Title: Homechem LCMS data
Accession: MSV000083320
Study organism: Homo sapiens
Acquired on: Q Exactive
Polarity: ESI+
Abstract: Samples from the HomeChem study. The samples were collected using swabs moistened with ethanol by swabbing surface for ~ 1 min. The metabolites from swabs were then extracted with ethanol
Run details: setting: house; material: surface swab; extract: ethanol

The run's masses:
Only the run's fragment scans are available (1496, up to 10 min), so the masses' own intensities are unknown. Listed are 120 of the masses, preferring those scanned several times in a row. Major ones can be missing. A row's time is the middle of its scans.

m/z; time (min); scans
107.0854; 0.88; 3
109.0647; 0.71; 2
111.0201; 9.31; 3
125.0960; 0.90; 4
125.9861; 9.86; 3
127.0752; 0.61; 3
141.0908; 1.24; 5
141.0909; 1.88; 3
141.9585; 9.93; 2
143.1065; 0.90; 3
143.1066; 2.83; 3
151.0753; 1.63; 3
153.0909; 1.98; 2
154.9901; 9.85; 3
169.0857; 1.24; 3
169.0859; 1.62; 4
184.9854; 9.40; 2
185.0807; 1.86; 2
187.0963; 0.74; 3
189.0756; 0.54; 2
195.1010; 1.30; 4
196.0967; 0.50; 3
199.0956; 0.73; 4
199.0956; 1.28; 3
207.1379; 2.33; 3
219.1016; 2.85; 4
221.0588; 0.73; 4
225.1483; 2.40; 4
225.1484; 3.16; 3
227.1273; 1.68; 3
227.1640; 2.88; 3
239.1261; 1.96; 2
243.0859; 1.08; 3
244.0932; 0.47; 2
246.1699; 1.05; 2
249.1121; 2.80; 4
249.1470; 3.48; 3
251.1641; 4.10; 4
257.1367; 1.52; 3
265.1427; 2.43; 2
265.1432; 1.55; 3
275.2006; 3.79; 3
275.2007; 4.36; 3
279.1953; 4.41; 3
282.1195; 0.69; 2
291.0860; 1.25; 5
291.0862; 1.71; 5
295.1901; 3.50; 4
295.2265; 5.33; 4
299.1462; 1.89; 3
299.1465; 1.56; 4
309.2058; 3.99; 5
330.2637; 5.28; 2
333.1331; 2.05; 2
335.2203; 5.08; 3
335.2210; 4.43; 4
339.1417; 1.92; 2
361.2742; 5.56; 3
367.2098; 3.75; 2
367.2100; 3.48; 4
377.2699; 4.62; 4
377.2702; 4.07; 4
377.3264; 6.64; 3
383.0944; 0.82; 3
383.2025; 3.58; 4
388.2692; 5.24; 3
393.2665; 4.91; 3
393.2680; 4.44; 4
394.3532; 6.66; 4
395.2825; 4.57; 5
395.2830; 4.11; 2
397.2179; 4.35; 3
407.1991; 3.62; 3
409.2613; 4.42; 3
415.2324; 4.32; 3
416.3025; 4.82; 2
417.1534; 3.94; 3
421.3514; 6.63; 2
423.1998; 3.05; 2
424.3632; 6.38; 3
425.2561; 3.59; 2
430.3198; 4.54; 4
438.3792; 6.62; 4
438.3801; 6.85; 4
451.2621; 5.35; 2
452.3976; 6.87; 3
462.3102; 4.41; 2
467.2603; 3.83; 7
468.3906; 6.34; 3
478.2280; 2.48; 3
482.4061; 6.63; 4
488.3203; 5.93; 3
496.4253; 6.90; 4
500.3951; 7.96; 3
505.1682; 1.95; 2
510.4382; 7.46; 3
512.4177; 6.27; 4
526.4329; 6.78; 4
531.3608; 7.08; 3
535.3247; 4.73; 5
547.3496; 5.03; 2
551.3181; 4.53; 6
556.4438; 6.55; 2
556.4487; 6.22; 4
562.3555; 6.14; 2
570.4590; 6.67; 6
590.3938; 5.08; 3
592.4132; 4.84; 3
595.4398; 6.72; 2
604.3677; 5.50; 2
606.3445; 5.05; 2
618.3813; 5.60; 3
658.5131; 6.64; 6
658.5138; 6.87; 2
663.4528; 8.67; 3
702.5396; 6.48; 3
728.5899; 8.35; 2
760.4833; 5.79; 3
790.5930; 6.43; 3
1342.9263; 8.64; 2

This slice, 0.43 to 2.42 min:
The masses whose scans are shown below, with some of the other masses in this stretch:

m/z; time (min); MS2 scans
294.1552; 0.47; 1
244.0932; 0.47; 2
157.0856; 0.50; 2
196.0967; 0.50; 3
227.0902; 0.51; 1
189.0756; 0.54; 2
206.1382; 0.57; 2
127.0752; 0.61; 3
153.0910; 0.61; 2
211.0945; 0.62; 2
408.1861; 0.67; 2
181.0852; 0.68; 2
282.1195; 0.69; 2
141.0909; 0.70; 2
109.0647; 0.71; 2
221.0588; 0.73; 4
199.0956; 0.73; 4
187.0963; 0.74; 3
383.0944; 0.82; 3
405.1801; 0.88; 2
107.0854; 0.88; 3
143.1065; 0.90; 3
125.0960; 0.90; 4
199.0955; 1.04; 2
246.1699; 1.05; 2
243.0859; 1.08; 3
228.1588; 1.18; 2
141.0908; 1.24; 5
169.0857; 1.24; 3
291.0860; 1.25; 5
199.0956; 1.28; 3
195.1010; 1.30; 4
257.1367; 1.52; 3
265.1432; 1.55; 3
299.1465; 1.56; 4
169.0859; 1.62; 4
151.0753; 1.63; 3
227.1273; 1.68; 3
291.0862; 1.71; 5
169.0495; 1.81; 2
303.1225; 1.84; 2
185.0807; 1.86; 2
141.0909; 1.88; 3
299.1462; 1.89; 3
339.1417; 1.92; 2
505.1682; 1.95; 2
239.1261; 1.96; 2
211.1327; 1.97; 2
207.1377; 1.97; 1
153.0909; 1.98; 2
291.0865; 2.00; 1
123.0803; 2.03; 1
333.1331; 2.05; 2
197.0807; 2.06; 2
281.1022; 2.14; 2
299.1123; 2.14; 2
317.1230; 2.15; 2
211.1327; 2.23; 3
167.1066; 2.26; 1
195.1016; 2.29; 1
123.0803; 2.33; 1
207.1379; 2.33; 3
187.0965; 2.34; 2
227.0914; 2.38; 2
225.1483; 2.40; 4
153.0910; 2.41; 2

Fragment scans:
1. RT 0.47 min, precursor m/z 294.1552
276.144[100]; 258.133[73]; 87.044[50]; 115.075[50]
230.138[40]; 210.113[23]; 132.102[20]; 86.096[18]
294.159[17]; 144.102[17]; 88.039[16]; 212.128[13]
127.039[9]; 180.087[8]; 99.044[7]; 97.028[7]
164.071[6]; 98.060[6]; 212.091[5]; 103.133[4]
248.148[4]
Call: C12H24NO7+; most likely C12H23NO7 as [M+H]+. No structure assigned. Likely class: Carboxylic acids and derivatives.
Fragment ions:
276.144: C12H22NO6+ (H2O lost)
258.133: C12H20NO5+ (2 H2O lost)
248.148: C11H22NO5+ (CH2O2 lost)
230.138: C11H20NO4+ (CH2O2 + H2O lost)
212.128: C11H18NO3+
212.091: C10H14NO4+
210.113: C11H16NO3+
180.087: C6H14NO5+
164.071: C9H10NO2+
144.102: C7H14NO2+
132.102: C6H14NO2+
127.039: C6H7O3+
115.075: C6H11O2+
99.044: C5H7O2+
98.060: C5H8NO+
97.028: C5H5O2+
88.039: C3H6NO2+
87.044: C4H7O2+
86.096: C5H12N+

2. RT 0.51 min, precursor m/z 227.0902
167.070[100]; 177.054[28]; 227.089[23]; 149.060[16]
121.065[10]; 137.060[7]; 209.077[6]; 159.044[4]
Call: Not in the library, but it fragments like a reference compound (COCC(=O)c1c(O)cc(O)cc1O) offset by +28.0313 = +C2H4. That gives C11H14O5 ([M+H]+). The scaffold is a hypothesis.
Fragment ions:
227.089: C11H15O5+ (precursor)
177.054: C10H9O3+
167.070: C9H11O3+ (C2H4O2 lost)
149.060: C9H9O2+ (C2H6O3 lost)
121.065: C8H9O+

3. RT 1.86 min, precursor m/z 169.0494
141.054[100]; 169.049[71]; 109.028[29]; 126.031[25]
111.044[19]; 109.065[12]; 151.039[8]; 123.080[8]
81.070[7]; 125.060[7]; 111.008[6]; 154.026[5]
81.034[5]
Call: Composition C8H9O4+; not identified further.
Fragment ions:
169.049: C8H9O4+ (precursor)
151.039: C8H7O3+ (H2O lost)
141.054: C7H9O3+ (CO lost)
126.031: C6H6O3+•
125.060: C7H9O2+ (CO2 lost)
111.044: C6H7O2+ (C2H2O2 lost)
111.008: C5H3O3+ (C3H6O lost)
109.028: C6H5O2+ (C2H4O2 lost)
81.070: C6H9+ (C2O4 lost)
81.034: C5H5O+ (C3H4O3 lost)

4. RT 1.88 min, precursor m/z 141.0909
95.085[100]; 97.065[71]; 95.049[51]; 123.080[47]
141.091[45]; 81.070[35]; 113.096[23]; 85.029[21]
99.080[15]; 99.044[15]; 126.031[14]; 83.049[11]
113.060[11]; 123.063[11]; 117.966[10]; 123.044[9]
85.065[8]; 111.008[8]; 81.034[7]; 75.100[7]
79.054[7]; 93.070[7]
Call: Composition C8H13O2+; not identified further.
Fragment ions:
141.091: C8H13O2+ (precursor)
123.080: C8H11O+ (H2O lost)
113.096: C7H13O+ (CO lost)
113.060: C6H9O2+ (C2H4 lost)
99.080: C6H11O+ (C2H2O lost)
99.044: C5H7O2+ (C3H6 lost)
97.065: C6H9O+ (C2H4O lost)
95.085: C7H11+ (CH2O2 lost)
95.049: C6H7O+ (C2H6O lost)
93.070: C7H9+ (CH4O2 lost)
85.065: C5H9O+ (C3H4O lost)
85.029: C4H5O2+ (C4H8 lost)
83.049: C5H7O+ (C3H6O lost)
81.070: C6H9+ (C2H4O2 lost)
81.034: C5H5O+ (C3H8O lost)
79.054: C6H7+ (C2H6O2 lost)

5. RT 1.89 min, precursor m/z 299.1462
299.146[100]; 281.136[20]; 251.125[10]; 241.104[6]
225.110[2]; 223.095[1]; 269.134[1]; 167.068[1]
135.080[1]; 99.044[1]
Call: C13H24NaO6+; most likely C13H24O6 as [M+Na]+. No structure assigned.
Fragment ions:
299.146: C13H24NaO6+ (precursor)
281.136: C13H22NaO5+ (H2O lost)
251.125: C12H20NaO4+ (CH4O2 lost)
241.104: C10H18NaO5+ (C3H6O lost)
225.110: C10H18NaO4+ (C3H6O2 lost)
167.068: C7H12NaO3+
135.080: C9H11O+
99.044: C5H7O2+

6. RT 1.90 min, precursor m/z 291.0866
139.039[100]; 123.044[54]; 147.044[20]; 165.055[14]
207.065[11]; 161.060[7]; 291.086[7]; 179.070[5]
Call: Level 2: epicatechin | C15H14O6 | [M+H]+ | Oc1cc(O)c2c(c1)OC(c1ccc(O)c(O)c1)C(O)C2 The isomer 3`,4,4`,5,7-Pentahydroxyflavan (Oc1cc(O)c2c(c1)OC(c1ccc(O)c(O)c1)CC2O) fits about as well. Class: Phenylpropanoids and polyketides / Flavonoids.
Fragment ions:
291.086: C15H15O6+ (precursor)
207.065: C11H11O4+ (C4H4O2 lost)
179.070: C10H11O3+
165.055: C9H9O3+
161.060: C10H9O2+
147.044: C9H7O2+
139.039: C7H7O3+
123.044: C7H7O2+

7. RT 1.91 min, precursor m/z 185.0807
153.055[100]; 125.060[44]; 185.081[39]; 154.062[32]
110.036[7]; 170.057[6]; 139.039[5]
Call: 3,4,5-Trimethoxyphenol, C9H12O4, [M+H]+, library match (level 2). SMILES COc1cc(O)cc(OC)c1OC. Belongs to Benzenoids / Phenols.
Fragment ions:
185.081: C9H13O4+ (precursor)
154.062: C8H10O3+•
153.055: C8H9O3+ (CH4O lost)
139.039: C7H7O3+ (C2H6O lost)
125.060: C7H9O2+ (C2H4O2 lost)

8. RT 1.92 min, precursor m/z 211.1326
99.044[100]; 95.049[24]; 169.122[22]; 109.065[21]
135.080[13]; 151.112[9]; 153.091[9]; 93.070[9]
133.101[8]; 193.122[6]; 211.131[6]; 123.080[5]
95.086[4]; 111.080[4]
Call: Composition C12H19O3+; not identified further.
Fragment ions:
211.131: C12H19O3+ (precursor)
193.122: C12H17O2+ (H2O lost)
169.122: C10H17O2+ (C2H2O lost)
153.091: C9H13O2+ (C3H6O lost)
151.112: C10H15O+ (C2H4O2 lost)
135.080: C9H11O+ (C3H8O2 lost)
133.101: C10H13+ (C2H6O3 lost)
123.080: C8H11O+ (C4H8O2 lost)
111.080: C7H11O+
109.065: C7H9O+
99.044: C5H7O2+
95.086: C7H11+
95.049: C6H7O+
93.070: C7H9+

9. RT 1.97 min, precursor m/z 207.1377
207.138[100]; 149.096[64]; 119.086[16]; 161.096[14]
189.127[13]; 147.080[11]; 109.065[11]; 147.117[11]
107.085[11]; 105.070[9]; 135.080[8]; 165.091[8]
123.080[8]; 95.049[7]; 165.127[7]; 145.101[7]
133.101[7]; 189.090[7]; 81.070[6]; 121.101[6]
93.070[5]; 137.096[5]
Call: Composition C13H19O2+; not identified further.
Fragment ions:
207.138: C13H19O2+ (precursor)
189.127: C13H17O+ (H2O lost)
165.127: C11H17O+ (C2H2O lost)
165.091: C10H13O2+ (C3H6 lost)
161.096: C11H13O+ (C2H6O lost)
149.096: C10H13O+ (C3H6O lost)
147.117: C11H15+ (C2H4O2 lost)
147.080: C10H11O+ (C3H8O lost)
145.101: C11H13+ (C2H6O2 lost)
137.096: C9H13O+ (C4H6O lost)
135.080: C9H11O+ (C4H8O lost)
133.101: C10H13+ (C3H6O2 lost)
123.080: C8H11O+ (C5H8O lost)
121.101: C9H13+ (C4H6O2 lost)
119.086: C9H11+ (C4H8O2 lost)
109.065: C7H9O+ (C6H10O lost)
107.085: C8H11+
105.070: C8H9+
95.049: C6H7O+
93.070: C7H9+
81.070: C6H9+

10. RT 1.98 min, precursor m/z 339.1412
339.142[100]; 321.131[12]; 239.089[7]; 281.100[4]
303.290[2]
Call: Composition C15H24NaO7+; not identified further.
Fragment ions:
339.142: C15H24NaO7+ (precursor)
321.131: C15H22NaO6+ (H2O lost)
281.100: C12H18NaO6+ (C3H6O lost)
239.089: C10H16NaO5+

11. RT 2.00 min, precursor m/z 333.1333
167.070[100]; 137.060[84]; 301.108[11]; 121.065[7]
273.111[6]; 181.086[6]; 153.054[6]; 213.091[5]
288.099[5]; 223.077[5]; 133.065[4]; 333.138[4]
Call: Composition C18H21O6+; not identified further.
Fragment ions:
301.108: C17H17O5+ (CH4O lost)
213.091: C14H13O2+
181.086: C10H13O3+
167.070: C9H11O3+
153.054: C8H9O3+
137.060: C8H9O2+
133.065: C9H9O+
121.065: C8H9O+

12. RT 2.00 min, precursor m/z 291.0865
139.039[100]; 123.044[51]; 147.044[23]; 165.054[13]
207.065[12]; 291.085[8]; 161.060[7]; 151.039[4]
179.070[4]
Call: epicatechin, C15H14O6, [M+H]+, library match (level 2). SMILES Oc1cc(O)c2c(c1)OC(c1ccc(O)c(O)c1)C(O)C2 Ambiguous: 3`,4,4`,5,7-Pentahydroxyflavan (Oc1cc(O)c2c(c1)OC(c1ccc(O)c(O)c1)CC2O) fits too. (Flavonoids).
Fragment ions:
291.085: C15H15O6+ (precursor)
207.065: C11H11O4+ (C4H4O2 lost)
179.070: C10H11O3+
165.054: C9H9O3+
161.060: C10H9O2+
151.039: C8H7O3+
147.044: C9H7O2+
139.039: C7H7O3+
123.044: C7H7O2+

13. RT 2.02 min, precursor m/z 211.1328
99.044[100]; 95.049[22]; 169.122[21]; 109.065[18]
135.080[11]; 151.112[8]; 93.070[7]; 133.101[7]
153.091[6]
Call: Composition C12H19O3+; not identified further.
Fragment ions:
169.122: C10H17O2+ (C2H2O lost)
153.091: C9H13O2+ (C3H6O lost)
151.112: C10H15O+ (C2H4O2 lost)
135.080: C9H11O+ (C3H8O2 lost)
133.101: C10H13+ (C2H6O3 lost)
109.065: C7H9O+
99.044: C5H7O2+
95.049: C6H7O+
93.070: C7H9+

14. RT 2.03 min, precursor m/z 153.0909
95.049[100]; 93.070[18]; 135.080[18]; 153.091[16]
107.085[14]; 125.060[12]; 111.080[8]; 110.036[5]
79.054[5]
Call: Composition C9H13O2+; not identified further.
Fragment ions:
153.091: C9H13O2+ (precursor)
135.080: C9H11O+ (H2O lost)
125.060: C7H9O2+ (C2H4 lost)
111.080: C7H11O+ (C2H2O lost)
107.085: C8H11+ (CH2O2 lost)
95.049: C6H7O+ (C3H6O lost)
93.070: C7H9+ (C2H4O2 lost)
79.054: C6H7+ (C3H6O2 lost)

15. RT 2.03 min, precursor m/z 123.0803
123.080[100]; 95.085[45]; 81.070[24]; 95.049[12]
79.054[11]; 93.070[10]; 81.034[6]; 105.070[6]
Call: Composition C8H11O+; not identified further. May be an in-source fragment.
Fragment ions:
123.080: C8H11O+ (precursor)
105.070: C8H9+ (H2O lost)
95.085: C7H11+ (CO lost)
95.049: C6H7O+ (C2H4 lost)
93.070: C7H9+ (CH2O lost)
81.070: C6H9+ (C2H2O lost)
81.034: C5H5O+ (C3H6 lost)
79.054: C6H7+ (C2H4O lost)

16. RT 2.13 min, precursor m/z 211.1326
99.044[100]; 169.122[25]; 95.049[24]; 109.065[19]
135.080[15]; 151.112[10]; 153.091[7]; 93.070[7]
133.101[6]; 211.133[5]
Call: Composition C12H19O3+; not identified further.
Fragment ions:
211.133: C12H19O3+ (precursor)
169.122: C10H17O2+ (C2H2O lost)
153.091: C9H13O2+ (C3H6O lost)
151.112: C10H15O+ (C2H4O2 lost)
135.080: C9H11O+ (C3H8O2 lost)
133.101: C10H13+ (C2H6O3 lost)
109.065: C7H9O+
99.044: C5H7O2+
95.049: C6H7O+
93.070: C7H9+

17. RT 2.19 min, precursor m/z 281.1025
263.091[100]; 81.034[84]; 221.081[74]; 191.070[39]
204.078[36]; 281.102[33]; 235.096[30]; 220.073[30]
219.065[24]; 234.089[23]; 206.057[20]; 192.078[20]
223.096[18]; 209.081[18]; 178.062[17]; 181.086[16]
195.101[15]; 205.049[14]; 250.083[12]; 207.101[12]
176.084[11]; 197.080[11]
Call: Composition C14H17O6+; not identified further.
Fragment ions:
281.102: C14H17O6+ (precursor)
263.091: C14H15O5+ (H2O lost)
250.083: C13H14O5+•
235.096: C13H15O4+ (CH2O2 lost)
234.089: C13H14O4+•
223.096: C12H15O4+ (C2H2O2 lost)
221.081: C12H13O4+ (C2H4O2 lost)
220.073: C12H12O4+•
219.065: C12H11O4+ (C2H6O2 lost)
209.081: C11H13O4+ (C3H4O2 lost)
207.101: C12H15O3+ (C2H2O3 lost)
206.057: C11H10O4+•
205.049: C11H9O4+ (C3H8O2 lost)
204.078: C12H12O3+•
197.080: C10H13O4+ (C4H4O2 lost)
195.101: C11H15O3+ (C3H2O3 lost)
192.078: C11H12O3+•
191.070: C11H11O3+ (C3H6O3 lost)
181.086: C10H13O3+
178.062: C10H10O3+•
176.084: C11H12O2+•
81.034: C5H5O+

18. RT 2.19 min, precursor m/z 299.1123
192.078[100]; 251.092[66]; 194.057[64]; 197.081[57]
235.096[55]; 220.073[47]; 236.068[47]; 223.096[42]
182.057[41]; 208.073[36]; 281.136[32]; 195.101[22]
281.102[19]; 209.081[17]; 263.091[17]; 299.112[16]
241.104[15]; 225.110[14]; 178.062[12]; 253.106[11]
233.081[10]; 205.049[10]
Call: Composition C14H19O7+; not identified further.
Fragment ions:
299.112: C14H19O7+ (precursor)
281.102: C14H17O6+ (H2O lost)
263.091: C14H15O5+ (2 H2O lost)
253.106: C13H17O5+ (CH2O2 lost)
251.092: C13H15O5+ (CH4O2 lost)
236.068: C12H12O5+•
235.096: C13H15O4+ (CH2O2 + H2O lost)
233.081: C13H13O4+
223.096: C12H15O4+ (C2H4O3 lost)
220.073: C12H12O4+•
209.081: C11H13O4+ (C3H6O3 lost)
208.073: C11H12O4+•
205.049: C11H9O4+
197.081: C10H13O4+
195.101: C11H15O3+
194.057: C10H10O4+•
192.078: C11H12O3+•
182.057: C9H10O4+•
178.062: C10H10O3+•

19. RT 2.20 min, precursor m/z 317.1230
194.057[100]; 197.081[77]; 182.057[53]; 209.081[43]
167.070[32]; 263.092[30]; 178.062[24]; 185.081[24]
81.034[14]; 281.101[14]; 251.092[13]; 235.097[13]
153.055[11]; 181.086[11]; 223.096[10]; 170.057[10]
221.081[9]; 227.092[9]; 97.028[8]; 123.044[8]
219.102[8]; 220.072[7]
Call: C14H21O8+; most likely C14H20O8 as [M+H]+. No structure assigned.
Fragment ions:
263.092: C14H15O5+ (3 H2O lost)
251.092: C13H15O5+
235.097: C13H15O4+
227.092: C11H15O5+ (C3H6O3 lost)
223.096: C12H15O4+ (C2H6O4 lost)
221.081: C12H13O4+
219.102: C13H15O3+
209.081: C11H13O4+
197.081: C10H13O4+
194.057: C10H10O4+•
185.081: C9H13O4+
182.057: C9H10O4+•
181.086: C10H13O3+
178.062: C10H10O3+•
167.070: C9H11O3+
153.055: C8H9O3+
123.044: C7H7O2+
97.028: C5H5O2+
81.034: C5H5O+

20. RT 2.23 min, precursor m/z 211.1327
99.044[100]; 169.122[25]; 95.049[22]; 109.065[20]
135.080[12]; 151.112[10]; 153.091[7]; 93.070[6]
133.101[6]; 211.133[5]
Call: Composition C12H19O3+; not identified further.
Fragment ions:
211.133: C12H19O3+ (precursor)
169.122: C10H17O2+ (C2H2O lost)
153.091: C9H13O2+ (C3H6O lost)
151.112: C10H15O+ (C2H4O2 lost)
135.080: C9H11O+ (C3H8O2 lost)
133.101: C10H13+ (C2H6O3 lost)
109.065: C7H9O+
99.044: C5H7O2+
95.049: C6H7O+
93.070: C7H9+

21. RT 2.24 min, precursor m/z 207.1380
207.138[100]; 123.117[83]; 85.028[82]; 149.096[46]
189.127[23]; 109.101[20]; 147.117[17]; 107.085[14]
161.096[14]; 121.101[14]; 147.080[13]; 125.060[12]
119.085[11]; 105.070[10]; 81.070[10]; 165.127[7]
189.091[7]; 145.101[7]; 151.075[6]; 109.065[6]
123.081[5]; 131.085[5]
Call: Composition C13H19O2+; not identified further.
Fragment ions:
207.138: C13H19O2+ (precursor)
189.127: C13H17O+ (H2O lost)
165.127: C11H17O+ (C2H2O lost)
161.096: C11H13O+ (C2H6O lost)
151.075: C9H11O2+ (C4H8 lost)
149.096: C10H13O+ (C3H6O lost)
147.117: C11H15+ (C2H4O2 lost)
147.080: C10H11O+ (C3H8O lost)
145.101: C11H13+ (C2H6O2 lost)
131.085: C10H11+ (C3H8O2 lost)
125.060: C7H9O2+ (C6H10 lost)
123.117: C9H15+ (C4H4O2 lost)
123.081: C8H11O+ (C5H8O lost)
121.101: C9H13+ (C4H6O2 lost)
119.085: C9H11+ (C4H8O2 lost)
109.101: C8H13+ (C5H6O2 lost)
109.065: C7H9O+ (C6H10O lost)
107.085: C8H11+
105.070: C8H9+
85.028: C4H5O2+
81.070: C6H9+

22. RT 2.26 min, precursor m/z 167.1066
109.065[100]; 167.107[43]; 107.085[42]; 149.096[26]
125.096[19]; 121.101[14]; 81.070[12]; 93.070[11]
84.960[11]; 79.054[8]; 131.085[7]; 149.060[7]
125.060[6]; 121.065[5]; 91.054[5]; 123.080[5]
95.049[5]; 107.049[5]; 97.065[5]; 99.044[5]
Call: Composition C10H15O2+; not identified further.
Fragment ions:
167.107: C10H15O2+ (precursor)
149.096: C10H13O+ (H2O lost)
131.085: C10H11+ (2 H2O lost)
125.060: C7H9O2+ (C3H6 lost)
123.080: C8H11O+ (C2H4O lost)
121.101: C9H13+ (CH2O2 lost)
121.065: C8H9O+ (C2H6O lost)
109.065: C7H9O+ (C3H6O lost)
107.085: C8H11+ (C2H4O2 lost)
107.049: C7H7O+ (C3H8O lost)
99.044: C5H7O2+ (C5H8 lost)
97.065: C6H9O+ (C4H6O lost)
95.049: C6H7O+ (C4H8O lost)
93.070: C7H9+ (C3H6O2 lost)
91.054: C7H7+ (C3H8O2 lost)
81.070: C6H9+ (C4H6O2 lost)
79.054: C6H7+ (C4H8O2 lost)

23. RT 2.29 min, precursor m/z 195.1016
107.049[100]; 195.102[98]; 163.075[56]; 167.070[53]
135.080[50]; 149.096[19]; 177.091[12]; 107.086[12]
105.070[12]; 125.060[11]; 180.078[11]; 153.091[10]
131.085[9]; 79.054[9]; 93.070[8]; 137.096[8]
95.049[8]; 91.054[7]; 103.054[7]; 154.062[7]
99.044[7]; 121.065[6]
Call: Composition C11H15O3+; not identified further.
Fragment ions:
195.102: C11H15O3+ (precursor)
180.078: C10H12O3+•
177.091: C11H13O2+ (H2O lost)
167.070: C9H11O3+ (C2H4 lost)
163.075: C10H11O2+ (CH4O lost)
153.091: C9H13O2+ (C2H2O lost)
149.096: C10H13O+ (CH2O2 lost)
137.096: C9H13O+ (C2H2O2 lost)
135.080: C9H11O+ (C2H4O2 lost)
131.085: C10H11+ (CH2O2 + H2O lost)
125.060: C7H9O2+ (C4H6O lost)
121.065: C8H9O+ (C3H6O2 lost)
107.086: C8H11+ (C3H4O3 lost)
107.049: C7H7O+ (C4H8O2 lost)
105.070: C8H9+ (C3H6O3 lost)
103.054: C8H7+ (C3H8O3 lost)
99.044: C5H7O2+ (C6H8O lost)
95.049: C6H7O+
93.070: C7H9+
91.054: C7H7+
79.054: C6H7+

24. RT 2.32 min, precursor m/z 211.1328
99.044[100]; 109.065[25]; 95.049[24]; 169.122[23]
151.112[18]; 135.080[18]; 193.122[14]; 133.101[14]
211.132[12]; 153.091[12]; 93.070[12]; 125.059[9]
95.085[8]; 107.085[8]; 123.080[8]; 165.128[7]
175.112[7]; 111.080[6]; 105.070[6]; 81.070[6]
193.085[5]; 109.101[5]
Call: Composition C12H19O3+; not identified further.
Fragment ions:
211.132: C12H19O3+ (precursor)
193.122: C12H17O2+ (H2O lost)
175.112: C12H15O+ (2 H2O lost)
169.122: C10H17O2+ (C2H2O lost)
165.128: C11H17O+ (CH2O2 lost)
153.091: C9H13O2+ (C3H6O lost)
151.112: C10H15O+ (C2H4O2 lost)
135.080: C9H11O+ (C3H8O2 lost)
133.101: C10H13+ (C2H6O3 lost)
125.059: C7H9O2+ (C5H10O lost)
123.080: C8H11O+ (C4H8O2 lost)
111.080: C7H11O+
109.101: C8H13+
109.065: C7H9O+
107.085: C8H11+
105.070: C8H9+
99.044: C5H7O2+
95.085: C7H11+
95.049: C6H7O+
93.070: C7H9+
81.070: C6H9+

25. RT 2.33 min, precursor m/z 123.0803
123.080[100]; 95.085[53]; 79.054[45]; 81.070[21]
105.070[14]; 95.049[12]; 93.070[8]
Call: Composition C8H11O+; not identified further.
Fragment ions:
123.080: C8H11O+ (precursor)
105.070: C8H9+ (H2O lost)
95.085: C7H11+ (CO lost)
95.049: C6H7O+ (C2H4 lost)
93.070: C7H9+ (CH2O lost)
81.070: C6H9+ (C2H2O lost)
79.054: C6H7+ (C2H4O lost)

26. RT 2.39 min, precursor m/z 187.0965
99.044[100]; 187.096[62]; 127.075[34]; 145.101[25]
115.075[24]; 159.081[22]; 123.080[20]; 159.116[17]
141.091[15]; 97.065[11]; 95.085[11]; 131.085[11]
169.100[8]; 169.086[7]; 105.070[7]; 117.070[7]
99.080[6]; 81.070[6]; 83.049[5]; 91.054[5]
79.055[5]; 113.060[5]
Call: Composition C9H15O4+; not identified further.
Fragment ions:
187.096: C9H15O4+ (precursor)
169.086: C9H13O3+ (H2O lost)
141.091: C8H13O2+ (CH2O2 lost)
127.075: C7H11O2+ (C2H4O2 lost)
123.080: C8H11O+ (CH2O2 + H2O lost)
115.075: C6H11O2+ (C3H4O2 lost)
113.060: C6H9O2+ (C3H6O2 lost)
105.070: C8H9+
99.080: C6H11O+ (C3H4O3 lost)
99.044: C5H7O2+ (C4H8O2 lost)
97.065: C6H9O+ (C3H6O3 lost)
95.085: C7H11+ (C2H4O4 lost)
91.054: C7H7+
83.049: C5H7O+
81.070: C6H9+
79.055: C6H7+

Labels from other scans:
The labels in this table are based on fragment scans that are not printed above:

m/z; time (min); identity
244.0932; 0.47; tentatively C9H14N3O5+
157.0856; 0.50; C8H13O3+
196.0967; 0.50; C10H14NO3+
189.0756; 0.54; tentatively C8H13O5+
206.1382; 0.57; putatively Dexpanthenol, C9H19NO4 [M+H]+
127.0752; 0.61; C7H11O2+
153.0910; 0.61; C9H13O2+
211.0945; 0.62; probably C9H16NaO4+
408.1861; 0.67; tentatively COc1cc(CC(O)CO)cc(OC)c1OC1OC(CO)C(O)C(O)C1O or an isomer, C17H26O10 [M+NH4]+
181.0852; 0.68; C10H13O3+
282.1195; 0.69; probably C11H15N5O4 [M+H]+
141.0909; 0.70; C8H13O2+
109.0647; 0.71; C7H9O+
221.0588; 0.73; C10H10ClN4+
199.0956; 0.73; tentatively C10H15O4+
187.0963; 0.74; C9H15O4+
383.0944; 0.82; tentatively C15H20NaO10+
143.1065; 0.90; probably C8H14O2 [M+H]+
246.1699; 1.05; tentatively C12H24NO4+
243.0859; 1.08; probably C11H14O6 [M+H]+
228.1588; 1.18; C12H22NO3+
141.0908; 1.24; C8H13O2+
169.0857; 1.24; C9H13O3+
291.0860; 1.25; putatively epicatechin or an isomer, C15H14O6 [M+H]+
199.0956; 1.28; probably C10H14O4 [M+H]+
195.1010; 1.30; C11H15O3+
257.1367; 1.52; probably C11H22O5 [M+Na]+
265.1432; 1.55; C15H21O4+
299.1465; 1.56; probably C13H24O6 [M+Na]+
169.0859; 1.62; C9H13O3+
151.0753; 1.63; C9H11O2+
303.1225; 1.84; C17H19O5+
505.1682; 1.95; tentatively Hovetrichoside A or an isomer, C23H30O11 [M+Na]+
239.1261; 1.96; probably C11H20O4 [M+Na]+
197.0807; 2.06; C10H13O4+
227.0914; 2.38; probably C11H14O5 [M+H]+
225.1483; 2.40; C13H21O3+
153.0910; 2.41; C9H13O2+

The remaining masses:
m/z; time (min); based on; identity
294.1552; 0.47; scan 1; probably C12H23NO7 [M+H]+
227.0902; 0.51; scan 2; probably C11H14O5 [M+H]+
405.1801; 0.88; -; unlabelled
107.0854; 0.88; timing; probably [M+H-2H2O]+ of the molecule that gives 143.1065 (C8H14O2)
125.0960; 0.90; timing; probably [M+H-H2O]+ of the molecule that gives 143.1065 (C8H14O2)
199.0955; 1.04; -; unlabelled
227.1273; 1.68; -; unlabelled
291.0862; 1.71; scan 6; putatively epicatechin or an isomer, C15H14O6 [M+H]+
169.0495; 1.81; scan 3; C8H9O4+
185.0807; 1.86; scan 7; putatively 3,4,5-Trimethoxyphenol, C9H12O4 [M+H]+
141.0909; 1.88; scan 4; C8H13O2+
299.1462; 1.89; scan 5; probably C13H24O6 [M+Na]+
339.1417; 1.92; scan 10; C15H24NaO7+
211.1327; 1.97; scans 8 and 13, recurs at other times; C12H19O3+ (perhaps background, or a peak's tail)
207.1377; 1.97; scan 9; C13H19O2+
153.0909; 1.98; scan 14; C9H13O2+
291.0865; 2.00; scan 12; putatively epicatechin or an isomer, C15H14O6 [M+H]+
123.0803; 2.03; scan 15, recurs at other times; C8H11O+ (perhaps background, or a peak's tail)
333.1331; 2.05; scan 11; C18H21O6+
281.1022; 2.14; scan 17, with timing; probably [M+H-2H2O]+ of the molecule that gives 317.1230 (C14H20O8)
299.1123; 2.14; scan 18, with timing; probably [M+H-H2O]+ of the molecule that gives 317.1230 (C14H20O8)
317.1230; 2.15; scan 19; probably C14H20O8 [M+H]+
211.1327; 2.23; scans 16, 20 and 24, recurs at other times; C12H19O3+ (perhaps background, or a peak's tail)
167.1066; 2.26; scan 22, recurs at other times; C10H15O2+ (perhaps background, or a peak's tail)
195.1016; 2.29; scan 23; C11H15O3+
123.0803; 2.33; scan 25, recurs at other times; C8H11O+ (perhaps background, or a peak's tail)
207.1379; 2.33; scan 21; C13H19O2+
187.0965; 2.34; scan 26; C9H15O4+

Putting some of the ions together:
- At 0.90 min, 3 masses probably come from one molecule, C8H14O2: 143.1065 [M+H]+, 125.0960 [M+H-H2O]+ and 107.0854 [M+H-2H2O]+.
- At 2.15 min, 3 masses probably come from one molecule, C14H20O8: 317.1230 [M+H]+, 299.1123 [M+H-H2O]+ and 281.1022 [M+H-2H2O]+.